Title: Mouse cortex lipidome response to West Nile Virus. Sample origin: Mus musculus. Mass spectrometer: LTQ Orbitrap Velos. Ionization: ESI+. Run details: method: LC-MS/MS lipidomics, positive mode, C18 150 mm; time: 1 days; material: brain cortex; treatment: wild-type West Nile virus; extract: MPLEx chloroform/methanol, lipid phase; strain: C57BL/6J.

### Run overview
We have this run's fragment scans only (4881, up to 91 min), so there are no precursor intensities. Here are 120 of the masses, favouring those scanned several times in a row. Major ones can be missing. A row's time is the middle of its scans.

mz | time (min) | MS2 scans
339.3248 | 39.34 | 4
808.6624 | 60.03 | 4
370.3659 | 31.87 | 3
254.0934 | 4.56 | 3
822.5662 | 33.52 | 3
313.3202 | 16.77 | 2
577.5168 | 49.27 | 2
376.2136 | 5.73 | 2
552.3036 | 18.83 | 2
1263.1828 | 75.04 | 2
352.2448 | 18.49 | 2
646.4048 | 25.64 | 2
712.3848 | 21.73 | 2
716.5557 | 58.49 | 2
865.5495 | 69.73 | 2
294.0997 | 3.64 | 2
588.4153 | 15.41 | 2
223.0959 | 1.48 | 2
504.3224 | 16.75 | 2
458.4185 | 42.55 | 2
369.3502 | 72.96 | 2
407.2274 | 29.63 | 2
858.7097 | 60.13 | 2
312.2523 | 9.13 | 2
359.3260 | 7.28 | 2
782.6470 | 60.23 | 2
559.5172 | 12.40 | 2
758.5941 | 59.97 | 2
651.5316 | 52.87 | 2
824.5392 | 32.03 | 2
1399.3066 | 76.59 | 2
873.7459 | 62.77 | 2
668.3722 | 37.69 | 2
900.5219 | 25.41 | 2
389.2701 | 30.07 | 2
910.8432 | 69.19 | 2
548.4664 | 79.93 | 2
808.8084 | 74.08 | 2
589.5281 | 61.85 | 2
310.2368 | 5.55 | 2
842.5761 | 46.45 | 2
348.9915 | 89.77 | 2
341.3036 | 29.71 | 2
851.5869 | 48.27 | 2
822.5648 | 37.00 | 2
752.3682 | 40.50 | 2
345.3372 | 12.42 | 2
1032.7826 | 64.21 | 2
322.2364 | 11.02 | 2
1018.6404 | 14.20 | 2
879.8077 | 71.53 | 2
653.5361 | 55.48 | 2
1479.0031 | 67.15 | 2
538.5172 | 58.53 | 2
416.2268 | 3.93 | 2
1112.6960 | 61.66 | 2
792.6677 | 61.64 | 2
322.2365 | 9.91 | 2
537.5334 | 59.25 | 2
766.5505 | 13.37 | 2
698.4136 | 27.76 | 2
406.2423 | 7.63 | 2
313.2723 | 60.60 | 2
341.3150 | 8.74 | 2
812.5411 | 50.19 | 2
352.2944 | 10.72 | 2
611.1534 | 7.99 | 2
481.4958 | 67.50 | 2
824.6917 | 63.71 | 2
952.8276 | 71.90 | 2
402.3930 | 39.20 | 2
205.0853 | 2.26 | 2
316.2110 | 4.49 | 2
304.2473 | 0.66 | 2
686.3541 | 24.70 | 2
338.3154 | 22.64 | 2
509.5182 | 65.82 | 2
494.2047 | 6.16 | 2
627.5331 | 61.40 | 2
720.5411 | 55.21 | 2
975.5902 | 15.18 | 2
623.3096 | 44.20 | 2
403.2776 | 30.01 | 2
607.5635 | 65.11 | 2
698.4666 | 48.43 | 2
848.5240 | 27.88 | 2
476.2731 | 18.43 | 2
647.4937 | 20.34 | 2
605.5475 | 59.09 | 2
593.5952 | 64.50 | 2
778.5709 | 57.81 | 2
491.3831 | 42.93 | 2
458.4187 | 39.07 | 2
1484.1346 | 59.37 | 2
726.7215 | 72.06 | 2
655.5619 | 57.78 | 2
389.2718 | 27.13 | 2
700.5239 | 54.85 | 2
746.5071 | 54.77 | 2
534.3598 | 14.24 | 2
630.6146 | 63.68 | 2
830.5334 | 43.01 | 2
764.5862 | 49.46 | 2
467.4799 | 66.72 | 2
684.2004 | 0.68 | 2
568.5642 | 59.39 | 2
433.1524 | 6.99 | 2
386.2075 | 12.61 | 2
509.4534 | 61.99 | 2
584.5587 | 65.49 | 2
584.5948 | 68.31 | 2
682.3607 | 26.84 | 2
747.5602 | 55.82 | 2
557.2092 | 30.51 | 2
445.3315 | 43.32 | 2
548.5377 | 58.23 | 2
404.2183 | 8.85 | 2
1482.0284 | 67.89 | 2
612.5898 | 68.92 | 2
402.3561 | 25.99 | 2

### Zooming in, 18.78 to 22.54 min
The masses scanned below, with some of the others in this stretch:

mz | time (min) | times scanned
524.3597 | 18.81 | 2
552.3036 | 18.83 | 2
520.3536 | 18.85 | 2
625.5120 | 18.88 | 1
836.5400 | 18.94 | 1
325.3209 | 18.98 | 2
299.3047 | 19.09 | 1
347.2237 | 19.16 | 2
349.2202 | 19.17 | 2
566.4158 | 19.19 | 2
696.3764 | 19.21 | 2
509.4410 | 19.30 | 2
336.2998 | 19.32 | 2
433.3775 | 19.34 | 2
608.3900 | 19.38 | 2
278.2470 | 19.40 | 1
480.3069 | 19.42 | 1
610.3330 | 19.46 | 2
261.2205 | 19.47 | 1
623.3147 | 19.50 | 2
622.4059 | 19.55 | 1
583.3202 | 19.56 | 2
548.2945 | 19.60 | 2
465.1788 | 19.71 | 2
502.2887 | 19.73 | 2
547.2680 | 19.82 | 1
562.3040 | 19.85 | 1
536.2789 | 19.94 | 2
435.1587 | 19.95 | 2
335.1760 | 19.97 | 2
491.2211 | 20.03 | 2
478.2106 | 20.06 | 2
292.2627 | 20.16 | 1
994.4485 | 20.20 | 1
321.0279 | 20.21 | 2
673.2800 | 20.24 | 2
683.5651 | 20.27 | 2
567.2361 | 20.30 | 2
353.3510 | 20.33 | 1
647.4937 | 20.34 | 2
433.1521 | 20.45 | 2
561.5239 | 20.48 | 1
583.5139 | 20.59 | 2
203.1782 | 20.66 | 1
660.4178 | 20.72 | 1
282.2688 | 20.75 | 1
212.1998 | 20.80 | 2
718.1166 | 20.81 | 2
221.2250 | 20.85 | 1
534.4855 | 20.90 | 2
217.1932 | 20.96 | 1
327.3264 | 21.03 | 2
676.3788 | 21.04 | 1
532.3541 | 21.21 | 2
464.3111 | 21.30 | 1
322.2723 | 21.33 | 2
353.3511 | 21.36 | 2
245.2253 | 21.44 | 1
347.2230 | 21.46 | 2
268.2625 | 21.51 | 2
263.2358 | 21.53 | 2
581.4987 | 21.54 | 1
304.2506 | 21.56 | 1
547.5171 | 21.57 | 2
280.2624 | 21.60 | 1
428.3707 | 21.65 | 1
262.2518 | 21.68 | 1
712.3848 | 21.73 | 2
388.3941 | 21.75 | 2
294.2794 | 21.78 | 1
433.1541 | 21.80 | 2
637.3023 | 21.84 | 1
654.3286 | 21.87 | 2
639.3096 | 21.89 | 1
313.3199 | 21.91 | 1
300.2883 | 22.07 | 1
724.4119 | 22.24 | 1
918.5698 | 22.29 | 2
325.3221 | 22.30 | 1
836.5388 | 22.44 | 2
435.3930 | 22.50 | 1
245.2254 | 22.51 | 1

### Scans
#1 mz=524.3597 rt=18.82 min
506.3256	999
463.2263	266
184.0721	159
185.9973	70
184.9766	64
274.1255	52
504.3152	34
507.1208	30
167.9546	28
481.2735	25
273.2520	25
Ion formula probably C26H53NO7P+. What was isolated is the M+2 isotope of that ion. Estimated probability 0.88.

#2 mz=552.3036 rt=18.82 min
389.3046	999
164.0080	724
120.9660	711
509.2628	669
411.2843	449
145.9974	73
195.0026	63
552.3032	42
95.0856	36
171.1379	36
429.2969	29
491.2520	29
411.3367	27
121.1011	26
Lipid LPE 22:4 (C27H48NO7P, [M+Na]+); chains and positions are not fixed. Estimated probability 0.92.
Peak assignments: m/z 552.3032 C27H48NNaO7P+ (precursor); m/z 509.2628 C25H43NaO7P+ (loss of C2H5N); m/z 389.3046 C25H41O3+ (loss of C2H7NNaO4P); m/z 195.0026 C3H9NaO6P+; m/z 164.0080 C2H8NNaO4P+; m/z 145.9974 C2H6NNaO3P+

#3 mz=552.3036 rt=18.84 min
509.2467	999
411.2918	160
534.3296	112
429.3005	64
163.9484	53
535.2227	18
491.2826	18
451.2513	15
The ion is C27H48NNaO7P+. A better scan would help confirm this.

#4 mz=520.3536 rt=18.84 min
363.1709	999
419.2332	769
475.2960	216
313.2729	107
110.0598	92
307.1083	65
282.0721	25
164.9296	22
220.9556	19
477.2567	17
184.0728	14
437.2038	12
Tentatively bis(2,4-ditert-butylphenyl) ethyl phosphate, CCOP(=O)(Oc1ccc(C(C)(C)C)cc1C(C)(C)C)Oc1ccc(C(C)(C)C)cc1C(C)(C)C (C30H47O4P, [M+NH4]+). Estimated probability 0.62.
Peak assignments: m/z 475.2960 C28H44O4P+ (loss of C2H7N); m/z 419.2332 C24H36O4P+ (loss of C6H15N); m/z 363.1709 C20H28O4P+ (loss of C10H23N); m/z 307.1083 C16H20O4P+
Candidates for C30H47O4P [M+NH4]+, with the chance of each: bis(2,4-ditert-butylphenyl) ethyl phosphate, CCOP(=O)(Oc1ccc(C(C)(C)C)cc1C(C)(C)C)Oc1ccc(C(C)(C)C)cc1C(C)(C)C, p=0.62; none of these, p=0.38

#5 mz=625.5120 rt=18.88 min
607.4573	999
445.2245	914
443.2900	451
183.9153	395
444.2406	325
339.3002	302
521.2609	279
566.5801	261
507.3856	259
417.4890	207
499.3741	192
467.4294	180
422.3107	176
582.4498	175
Ion formula probably C36H69N2O6+. Another ion of the same compound would help confirm this.

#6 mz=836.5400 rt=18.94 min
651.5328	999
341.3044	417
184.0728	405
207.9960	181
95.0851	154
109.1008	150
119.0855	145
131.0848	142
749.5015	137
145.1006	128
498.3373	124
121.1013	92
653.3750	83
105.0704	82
phosphatidylserine; PS 40:6; C46H78NO10P; [M+H]+.
Peak assignments: m/z 341.3044 C21H41O3+; m/z 145.1006 C11H13+; m/z 131.0848 C10H11+; m/z 121.1013 C9H13+; m/z 119.0855 C9H11+; m/z 109.1008 C8H13+; m/z 105.0704 C8H9+; m/z 95.0851 C7H11+

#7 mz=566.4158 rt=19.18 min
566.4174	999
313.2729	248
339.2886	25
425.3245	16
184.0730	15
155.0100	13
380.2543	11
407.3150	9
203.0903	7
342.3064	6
The ion is C29H61NO7P+. Estimated probability 0.97. Class: Glycerophospholipids.
Peak assignments: m/z 566.4174 C29H61NO7P+ (precursor); m/z 380.2543 C18H39NO5P+ (loss of C11H22O2); m/z 339.2886 C21H39O3+; m/z 313.2729 C19H37O3+; m/z 184.0730 C5H15NO4P+; m/z 155.0100 C3H8O5P+

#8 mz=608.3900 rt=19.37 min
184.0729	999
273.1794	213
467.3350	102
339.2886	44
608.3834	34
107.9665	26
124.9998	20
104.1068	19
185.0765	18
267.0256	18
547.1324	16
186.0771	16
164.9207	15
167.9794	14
The ion is C30H59NO9P+. Estimated probability 0.98. Class: Glycerophospholipids.
Peak assignments: m/z 467.3350 C27H47O6+; m/z 339.2886 C21H39O3+; m/z 184.0729 C5H15NO4P+

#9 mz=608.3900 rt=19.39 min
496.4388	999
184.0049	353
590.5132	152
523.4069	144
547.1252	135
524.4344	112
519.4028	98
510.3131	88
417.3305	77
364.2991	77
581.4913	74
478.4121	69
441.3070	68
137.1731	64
The ion is C30H59NO9P+. A better scan would help confirm this. Some main peaks are unassigned, so the spectrum may be mixed.

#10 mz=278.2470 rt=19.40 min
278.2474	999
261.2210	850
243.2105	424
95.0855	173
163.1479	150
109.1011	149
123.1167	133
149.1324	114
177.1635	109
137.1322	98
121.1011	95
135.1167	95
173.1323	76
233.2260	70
The ion is C18H32NO+. Estimated probability 0.98.
Peak assignments: m/z 278.2474 C18H32NO+ (precursor); m/z 261.2210 C18H29O+ (loss of NH3); m/z 243.2105 C18H27+ (loss of H2O + NH3); m/z 233.2260 C17H29+ (loss of CH3NO); m/z 177.1635 C13H21+ (loss of C5H11NO); m/z 163.1479 C12H19+ (loss of C6H13NO); m/z 149.1324 C11H17+ (loss of C7H15NO); m/z 137.1322 C10H17+ (loss of C8H15NO); m/z 135.1167 C10H15+ (loss of C8H17NO); m/z 123.1167 C9H15+ (loss of C9H17NO); m/z 121.1011 C9H13+ (loss of C9H19NO); m/z 109.1011 C8H13+ (loss of C10H19NO); m/z 95.0855 C7H11+ (loss of C11H21NO)

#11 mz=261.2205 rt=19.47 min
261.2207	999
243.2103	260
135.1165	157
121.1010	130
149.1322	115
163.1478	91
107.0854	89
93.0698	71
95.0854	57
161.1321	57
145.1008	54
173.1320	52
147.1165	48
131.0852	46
The ion is C18H29O+. Estimated probability 1.00.
Peak assignments: m/z 261.2207 C18H29O+ (precursor); m/z 243.2103 C18H27+ (loss of H2O); m/z 173.1320 C13H17+ (loss of C5H12O); m/z 163.1478 C12H19+ (loss of C6H10O); m/z 161.1321 C12H17+ (loss of C6H12O); m/z 149.1322 C11H17+ (loss of C7H12O); m/z 147.1165 C11H15+ (loss of C7H14O); m/z 145.1008 C11H13+ (loss of C7H16O); m/z 135.1165 C10H15+ (loss of C8H14O); m/z 131.0852 C10H11+ (loss of C8H18O); m/z 121.1010 C9H13+ (loss of C9H16O); m/z 107.0854 C8H11+ (loss of C10H18O); m/z 95.0854 C7H11+ (loss of C11H18O); m/z 93.0698 C7H9+ (loss of C11H20O)

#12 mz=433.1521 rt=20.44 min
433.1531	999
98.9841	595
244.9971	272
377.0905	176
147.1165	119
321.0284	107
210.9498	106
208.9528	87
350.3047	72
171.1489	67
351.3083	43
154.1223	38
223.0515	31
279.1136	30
Precursor loses C4H8 to 377.0905. By mass alone: 171.1489 C9H19N2O+, 154.1223 C9H16NO+, 147.1165 C11H15+.

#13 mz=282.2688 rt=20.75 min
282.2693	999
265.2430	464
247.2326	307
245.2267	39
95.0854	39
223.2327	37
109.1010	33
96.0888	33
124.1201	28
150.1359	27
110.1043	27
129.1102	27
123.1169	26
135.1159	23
Precursor loses NH3 to 265.2430, H2O + NH3 to 247.2326.

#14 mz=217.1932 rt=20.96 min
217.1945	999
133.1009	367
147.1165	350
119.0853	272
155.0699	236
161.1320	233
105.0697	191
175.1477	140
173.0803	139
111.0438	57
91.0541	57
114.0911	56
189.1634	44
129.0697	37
The ion is C16H25+. Estimated probability 1.00.
Peak assignments: m/z 217.1945 C16H25+ (precursor); m/z 189.1634 C14H21+ (loss of C2H4); m/z 175.1477 C13H19+ (loss of C3H6); m/z 161.1320 C12H17+ (loss of C4H8); m/z 147.1165 C11H15+ (loss of C5H10); m/z 133.1009 C10H13+ (loss of C6H12); m/z 119.0853 C9H11+ (loss of C7H14); m/z 105.0697 C8H9+ (loss of C8H16); m/z 91.0541 C7H7+ (loss of C9H18)

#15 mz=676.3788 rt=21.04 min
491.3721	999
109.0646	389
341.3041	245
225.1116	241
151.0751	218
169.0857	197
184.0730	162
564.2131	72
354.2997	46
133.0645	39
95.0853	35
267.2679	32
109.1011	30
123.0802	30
A weak lead: PS 27:3;O, C33H58NO11P, [M+H]+. Estimated probability 0.84.
Peak assignments: m/z 491.3721 C30H51O5+ (loss of C3H8NO6P); m/z 354.2997 C21H40NO3+; m/z 341.3041 C21H41O3+; m/z 225.1116 C12H17O4+; m/z 184.0730 C5H15NO4P+; m/z 169.0857 C9H13O3+; m/z 151.0751 C9H11O2+; m/z 109.0646 C7H9O+

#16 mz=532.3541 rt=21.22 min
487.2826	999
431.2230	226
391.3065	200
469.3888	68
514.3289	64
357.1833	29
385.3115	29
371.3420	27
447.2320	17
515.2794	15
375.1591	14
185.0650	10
Ranked ion formulas (unconfirmed): C31H51NO4P+, score 0.53. The first would be C31H50NO4P as [M+H]+.

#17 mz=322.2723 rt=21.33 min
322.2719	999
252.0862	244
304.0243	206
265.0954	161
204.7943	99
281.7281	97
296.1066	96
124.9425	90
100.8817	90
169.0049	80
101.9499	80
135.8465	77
Ion formula probably C20H36NO2+.

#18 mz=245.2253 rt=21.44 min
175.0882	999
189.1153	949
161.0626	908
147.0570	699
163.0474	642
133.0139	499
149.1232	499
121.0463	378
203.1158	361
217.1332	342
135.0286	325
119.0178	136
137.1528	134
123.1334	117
The ion is C18H29+. A better scan would help confirm this. Some main peaks are unassigned, so the spectrum may be mixed.

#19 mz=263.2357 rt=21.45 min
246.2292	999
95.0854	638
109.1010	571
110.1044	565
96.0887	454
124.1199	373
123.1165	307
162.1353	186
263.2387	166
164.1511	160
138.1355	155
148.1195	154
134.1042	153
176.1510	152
The ion is C18H31O+. Some main peaks are unassigned, so the spectrum may be mixed.

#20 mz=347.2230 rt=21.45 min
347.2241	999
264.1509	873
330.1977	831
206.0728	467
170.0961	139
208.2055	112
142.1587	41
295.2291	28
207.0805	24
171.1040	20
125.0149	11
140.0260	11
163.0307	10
Ion formula probably C21H32ClN2+. Estimated probability 0.66.
Peak assignments: m/z 347.2241 C21H32ClN2+ (precursor); m/z 330.1977 C21H29ClN+ (loss of NH3); m/z 264.1509 C16H23ClN+ (loss of C5H9N); m/z 208.2055 C14H26N+ (loss of C7H6ClN); m/z 206.0728 C12H13ClN+ (loss of C9H19N); m/z 170.0961 C12H12N+ (loss of C9H20ClN); m/z 142.1587 C9H20N+

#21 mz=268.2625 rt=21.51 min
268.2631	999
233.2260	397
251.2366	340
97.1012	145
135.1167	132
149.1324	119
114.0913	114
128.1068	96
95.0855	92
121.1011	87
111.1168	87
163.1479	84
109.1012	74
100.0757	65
A weak lead: FA 17:1 amide, C17H33NO, [M+H]+. Estimated probability 0.54.
Peak assignments: m/z 268.2631 C17H34NO+ (precursor); m/z 251.2366 C17H31O+ (loss of NH3); m/z 233.2260 C17H29+ (loss of H2O + NH3); m/z 135.1167 C10H15+; m/z 128.1068 C7H14NO+ (loss of C10H20); m/z 121.1011 C9H13+; m/z 114.0913 C6H12NO+ (loss of C11H22); m/z 111.1168 C8H15+ (loss of C9H19NO); m/z 109.1012 C8H13+ (loss of C9H21NO); m/z 100.0757 C5H10NO+ (loss of C12H24); m/z 97.1012 C7H13+ (loss of C10H21NO); m/z 95.0855 C7H11+ (loss of C10H23NO)

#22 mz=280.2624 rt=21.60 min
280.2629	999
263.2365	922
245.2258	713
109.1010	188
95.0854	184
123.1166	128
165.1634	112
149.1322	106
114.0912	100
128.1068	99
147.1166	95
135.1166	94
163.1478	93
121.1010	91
Likely formula C18H33NO ([M+H]+, ion C18H34NO+). Estimated probability 0.88. Class: Fatty Acyls.
Peak assignments: m/z 280.2629 C18H34NO+ (precursor); m/z 263.2365 C18H31O+ (loss of NH3); m/z 245.2258 C18H29+ (loss of H2O + NH3); m/z 165.1634 C12H21+ (loss of C6H13NO); m/z 163.1478 C12H19+ (loss of C6H15NO); m/z 149.1322 C11H17+ (loss of C7H17NO); m/z 147.1166 C11H15+; m/z 135.1166 C10H15+ (loss of C8H19NO); m/z 128.1068 C7H14NO+ (loss of C11H20); m/z 123.1166 C9H15+ (loss of C9H19NO); m/z 121.1010 C9H13+ (loss of C9H21NO); m/z 114.0912 C6H12NO+ (loss of C12H22); m/z 109.1010 C8H13+ (loss of C10H21NO); m/z 95.0854 C7H11+ (loss of C11H23NO)

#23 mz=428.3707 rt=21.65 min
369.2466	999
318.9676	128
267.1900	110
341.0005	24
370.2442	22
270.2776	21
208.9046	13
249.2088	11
Ion formula probably C25H50NO4+. A better scan would help confirm this. Some main peaks are unassigned, so the spectrum may be mixed.

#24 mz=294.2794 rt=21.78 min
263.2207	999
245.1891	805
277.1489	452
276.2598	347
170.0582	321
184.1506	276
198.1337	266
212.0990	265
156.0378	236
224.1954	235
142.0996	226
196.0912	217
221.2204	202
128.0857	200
Ion formula probably C19H36NO+. A better scan would help confirm this. Some main peaks are unassigned, so the spectrum may be mixed.

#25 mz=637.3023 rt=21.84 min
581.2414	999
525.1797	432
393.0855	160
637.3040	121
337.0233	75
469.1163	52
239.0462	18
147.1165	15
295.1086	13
Precursor loses C4H8 to 581.2414. Ranked ion formulas (unconfirmed): C27H50NaO15+, score 0.71. The first would be C27H50O15 as [M+Na]+. Under C27H50NaO15+: assigned product ions: 581.2414 C23H42NaO15+, 525.1797 C19H34NaO15+, 469.1163 C15H26NaO15+, 393.0855 C11H21O15+.

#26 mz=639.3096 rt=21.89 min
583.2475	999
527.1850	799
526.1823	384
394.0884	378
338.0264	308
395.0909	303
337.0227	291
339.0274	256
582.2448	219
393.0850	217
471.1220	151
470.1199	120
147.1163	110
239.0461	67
Precursor loses C4H8 to 583.2475. By mass alone: 147.1163 C11H15+.

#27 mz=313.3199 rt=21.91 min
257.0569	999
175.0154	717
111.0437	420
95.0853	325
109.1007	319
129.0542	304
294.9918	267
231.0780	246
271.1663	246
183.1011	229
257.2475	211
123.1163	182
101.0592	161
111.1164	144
Ion formula probably C19H41N2O+. This spectrum alone may not be enough to confirm it.

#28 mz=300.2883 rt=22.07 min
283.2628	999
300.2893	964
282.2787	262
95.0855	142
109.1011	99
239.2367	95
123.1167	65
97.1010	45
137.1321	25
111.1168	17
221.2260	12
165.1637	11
[M+H]+ of C18H37NO2; probably Palmitoylethanolamide, CCCCCCCCCCCCCCCC(=O)NCCO or a near isomer. Estimated probability 0.75.
Peak assignments: m/z 300.2893 C18H38NO2+ (precursor); m/z 283.2628 C18H35O2+ (loss of NH3); m/z 282.2787 C18H36NO+ (loss of H2O); m/z 239.2367 C16H31O+ (loss of C2H7NO); m/z 123.1167 C9H15+; m/z 109.1011 C8H13+; m/z 97.1010 C7H13+; m/z 95.0855 C7H11+

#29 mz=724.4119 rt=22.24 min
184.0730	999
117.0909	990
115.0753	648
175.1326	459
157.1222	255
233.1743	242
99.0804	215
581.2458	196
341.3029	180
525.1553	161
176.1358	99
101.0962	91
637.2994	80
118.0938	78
By mass alone: 157.1222 C9H17O2+, 117.0909 C6H13O2+, 115.0753 C6H11O2+, 101.0962 C6H13O+, 99.0804 C6H11O+. Ranked ion formulas (unconfirmed): C38H59N3NaO9+, score 0.13.

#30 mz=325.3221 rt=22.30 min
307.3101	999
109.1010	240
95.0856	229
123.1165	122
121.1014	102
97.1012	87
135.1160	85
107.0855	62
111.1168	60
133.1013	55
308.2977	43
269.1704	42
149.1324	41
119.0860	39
By mass alone: 123.1165 C9H15+, 121.1014 C9H13+, 111.1168 C8H15+, 109.1010 C8H13+, 107.0855 C8H11+, 97.1012 C7H13+, 95.0856 C7H11+.

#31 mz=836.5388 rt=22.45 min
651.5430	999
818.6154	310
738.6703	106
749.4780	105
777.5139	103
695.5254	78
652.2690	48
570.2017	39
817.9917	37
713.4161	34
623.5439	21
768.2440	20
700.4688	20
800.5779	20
A weak lead: PS 40:6, C46H78NO10P, [M+H]+. Estimated probability 0.69.
Peak assignments: m/z 749.4780 C45H68NO6P+•; m/z 695.5254 C44H71O6+ (loss of C2H8NO4P); m/z 651.5430 C39H73NO6+•

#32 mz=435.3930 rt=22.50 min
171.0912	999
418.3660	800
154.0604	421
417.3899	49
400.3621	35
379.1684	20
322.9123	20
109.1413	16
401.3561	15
By mass alone: 171.0912 C11H11N2+, 154.0604 C6H8N3O2+.

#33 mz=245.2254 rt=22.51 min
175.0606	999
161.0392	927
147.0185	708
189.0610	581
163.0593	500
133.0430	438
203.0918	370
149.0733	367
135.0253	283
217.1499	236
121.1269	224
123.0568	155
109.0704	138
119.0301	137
The ion is C18H29+. A better scan would help confirm this. Some main peaks are unassigned, so the spectrum may be mixed.

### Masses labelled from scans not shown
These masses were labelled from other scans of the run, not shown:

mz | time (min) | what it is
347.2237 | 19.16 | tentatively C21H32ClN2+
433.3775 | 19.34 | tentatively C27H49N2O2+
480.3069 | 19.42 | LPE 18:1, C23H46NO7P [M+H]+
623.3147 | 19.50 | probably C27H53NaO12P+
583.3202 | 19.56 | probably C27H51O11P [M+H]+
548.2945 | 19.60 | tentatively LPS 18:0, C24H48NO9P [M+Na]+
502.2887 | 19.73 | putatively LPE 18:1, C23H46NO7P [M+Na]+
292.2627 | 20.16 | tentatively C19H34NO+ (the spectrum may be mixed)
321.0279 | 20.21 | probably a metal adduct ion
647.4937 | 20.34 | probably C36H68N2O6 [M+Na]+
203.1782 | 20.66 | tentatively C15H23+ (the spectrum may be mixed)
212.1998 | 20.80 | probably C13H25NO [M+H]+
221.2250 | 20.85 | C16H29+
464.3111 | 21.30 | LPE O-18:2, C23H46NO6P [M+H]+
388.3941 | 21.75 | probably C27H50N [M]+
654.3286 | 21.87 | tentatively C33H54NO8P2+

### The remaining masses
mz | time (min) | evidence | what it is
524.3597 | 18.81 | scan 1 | perhaps an isotope peak of C26H53NO7P+
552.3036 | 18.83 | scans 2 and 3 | LPE 22:4, C27H48NO7P [M+Na]+
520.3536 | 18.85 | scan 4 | tentatively bis(2,4-ditert-butylphenyl) ethyl phosphate, C30H47O4P [M+NH4]+, usually a lab contaminant
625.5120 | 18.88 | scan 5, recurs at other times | tentatively C36H69N2O6+ (perhaps background, or a peak's tail)
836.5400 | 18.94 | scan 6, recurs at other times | PS 40:6, C46H78NO10P [M+H]+ (perhaps background, or a peak's tail)
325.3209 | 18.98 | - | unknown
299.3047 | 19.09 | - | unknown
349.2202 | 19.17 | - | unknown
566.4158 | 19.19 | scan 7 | C29H61NO7P+
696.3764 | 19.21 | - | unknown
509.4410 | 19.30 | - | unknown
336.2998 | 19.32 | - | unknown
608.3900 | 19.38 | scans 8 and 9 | C30H59NO9P+
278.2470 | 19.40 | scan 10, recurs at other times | C18H32NO+ (perhaps background, or a peak's tail)
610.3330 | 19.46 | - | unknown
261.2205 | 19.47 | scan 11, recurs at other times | C18H29O+ (perhaps background, or a peak's tail)
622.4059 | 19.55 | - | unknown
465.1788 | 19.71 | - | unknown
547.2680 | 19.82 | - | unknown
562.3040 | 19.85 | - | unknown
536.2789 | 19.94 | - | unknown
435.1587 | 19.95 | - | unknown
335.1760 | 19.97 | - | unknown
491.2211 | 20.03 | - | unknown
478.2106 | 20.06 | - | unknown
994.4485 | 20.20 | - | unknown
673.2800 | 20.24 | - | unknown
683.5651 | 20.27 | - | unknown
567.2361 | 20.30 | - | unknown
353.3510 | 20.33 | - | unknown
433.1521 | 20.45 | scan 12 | unknown
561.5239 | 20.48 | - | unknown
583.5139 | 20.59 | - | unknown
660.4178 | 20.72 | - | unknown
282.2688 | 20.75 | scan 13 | unknown
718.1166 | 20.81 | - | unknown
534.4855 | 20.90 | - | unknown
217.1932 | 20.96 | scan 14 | C16H25+
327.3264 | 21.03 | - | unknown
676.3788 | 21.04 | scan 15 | tentatively PS 27:3;O, C33H58NO11P [M+H]+
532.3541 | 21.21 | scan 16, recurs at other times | unknown (perhaps background, or a peak's tail)
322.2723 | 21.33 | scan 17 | tentatively C20H36NO2+
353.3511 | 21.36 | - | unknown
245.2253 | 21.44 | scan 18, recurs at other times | probably C18H29+ (the spectrum may be mixed) (perhaps background, or a peak's tail)
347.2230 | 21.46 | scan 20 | tentatively C21H32ClN2+
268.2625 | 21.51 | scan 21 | tentatively FA 17:1 amide, C17H33NO [M+H]+, usually a lab contaminant
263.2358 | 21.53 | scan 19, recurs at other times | probably C18H31O+ (the spectrum may be mixed) (perhaps background, or a peak's tail)
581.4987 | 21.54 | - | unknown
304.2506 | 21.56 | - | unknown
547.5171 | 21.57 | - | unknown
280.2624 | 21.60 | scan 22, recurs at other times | probably C18H33NO [M+H]+ (perhaps background, or a peak's tail)
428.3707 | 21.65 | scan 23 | tentatively C25H50NO4+ (the spectrum may be mixed)
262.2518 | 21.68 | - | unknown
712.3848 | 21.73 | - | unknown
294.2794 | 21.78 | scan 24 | tentatively C19H36NO+ (the spectrum may be mixed)
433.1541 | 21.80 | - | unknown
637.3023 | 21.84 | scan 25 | unknown
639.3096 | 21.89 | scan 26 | unknown
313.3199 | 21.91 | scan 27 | tentatively C19H41N2O+
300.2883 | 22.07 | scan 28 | likely Palmitoylethanolamide or an isomer, C18H37NO2 [M+H]+
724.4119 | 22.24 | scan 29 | unknown
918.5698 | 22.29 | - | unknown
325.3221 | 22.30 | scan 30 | unknown
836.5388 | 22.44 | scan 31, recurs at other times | tentatively PS 40:6, C46H78NO10P [M+H]+ (perhaps background, or a peak's tail)
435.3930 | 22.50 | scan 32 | unknown
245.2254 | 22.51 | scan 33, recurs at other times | probably C18H29+ (the spectrum may be mixed) (perhaps background, or a peak's tail)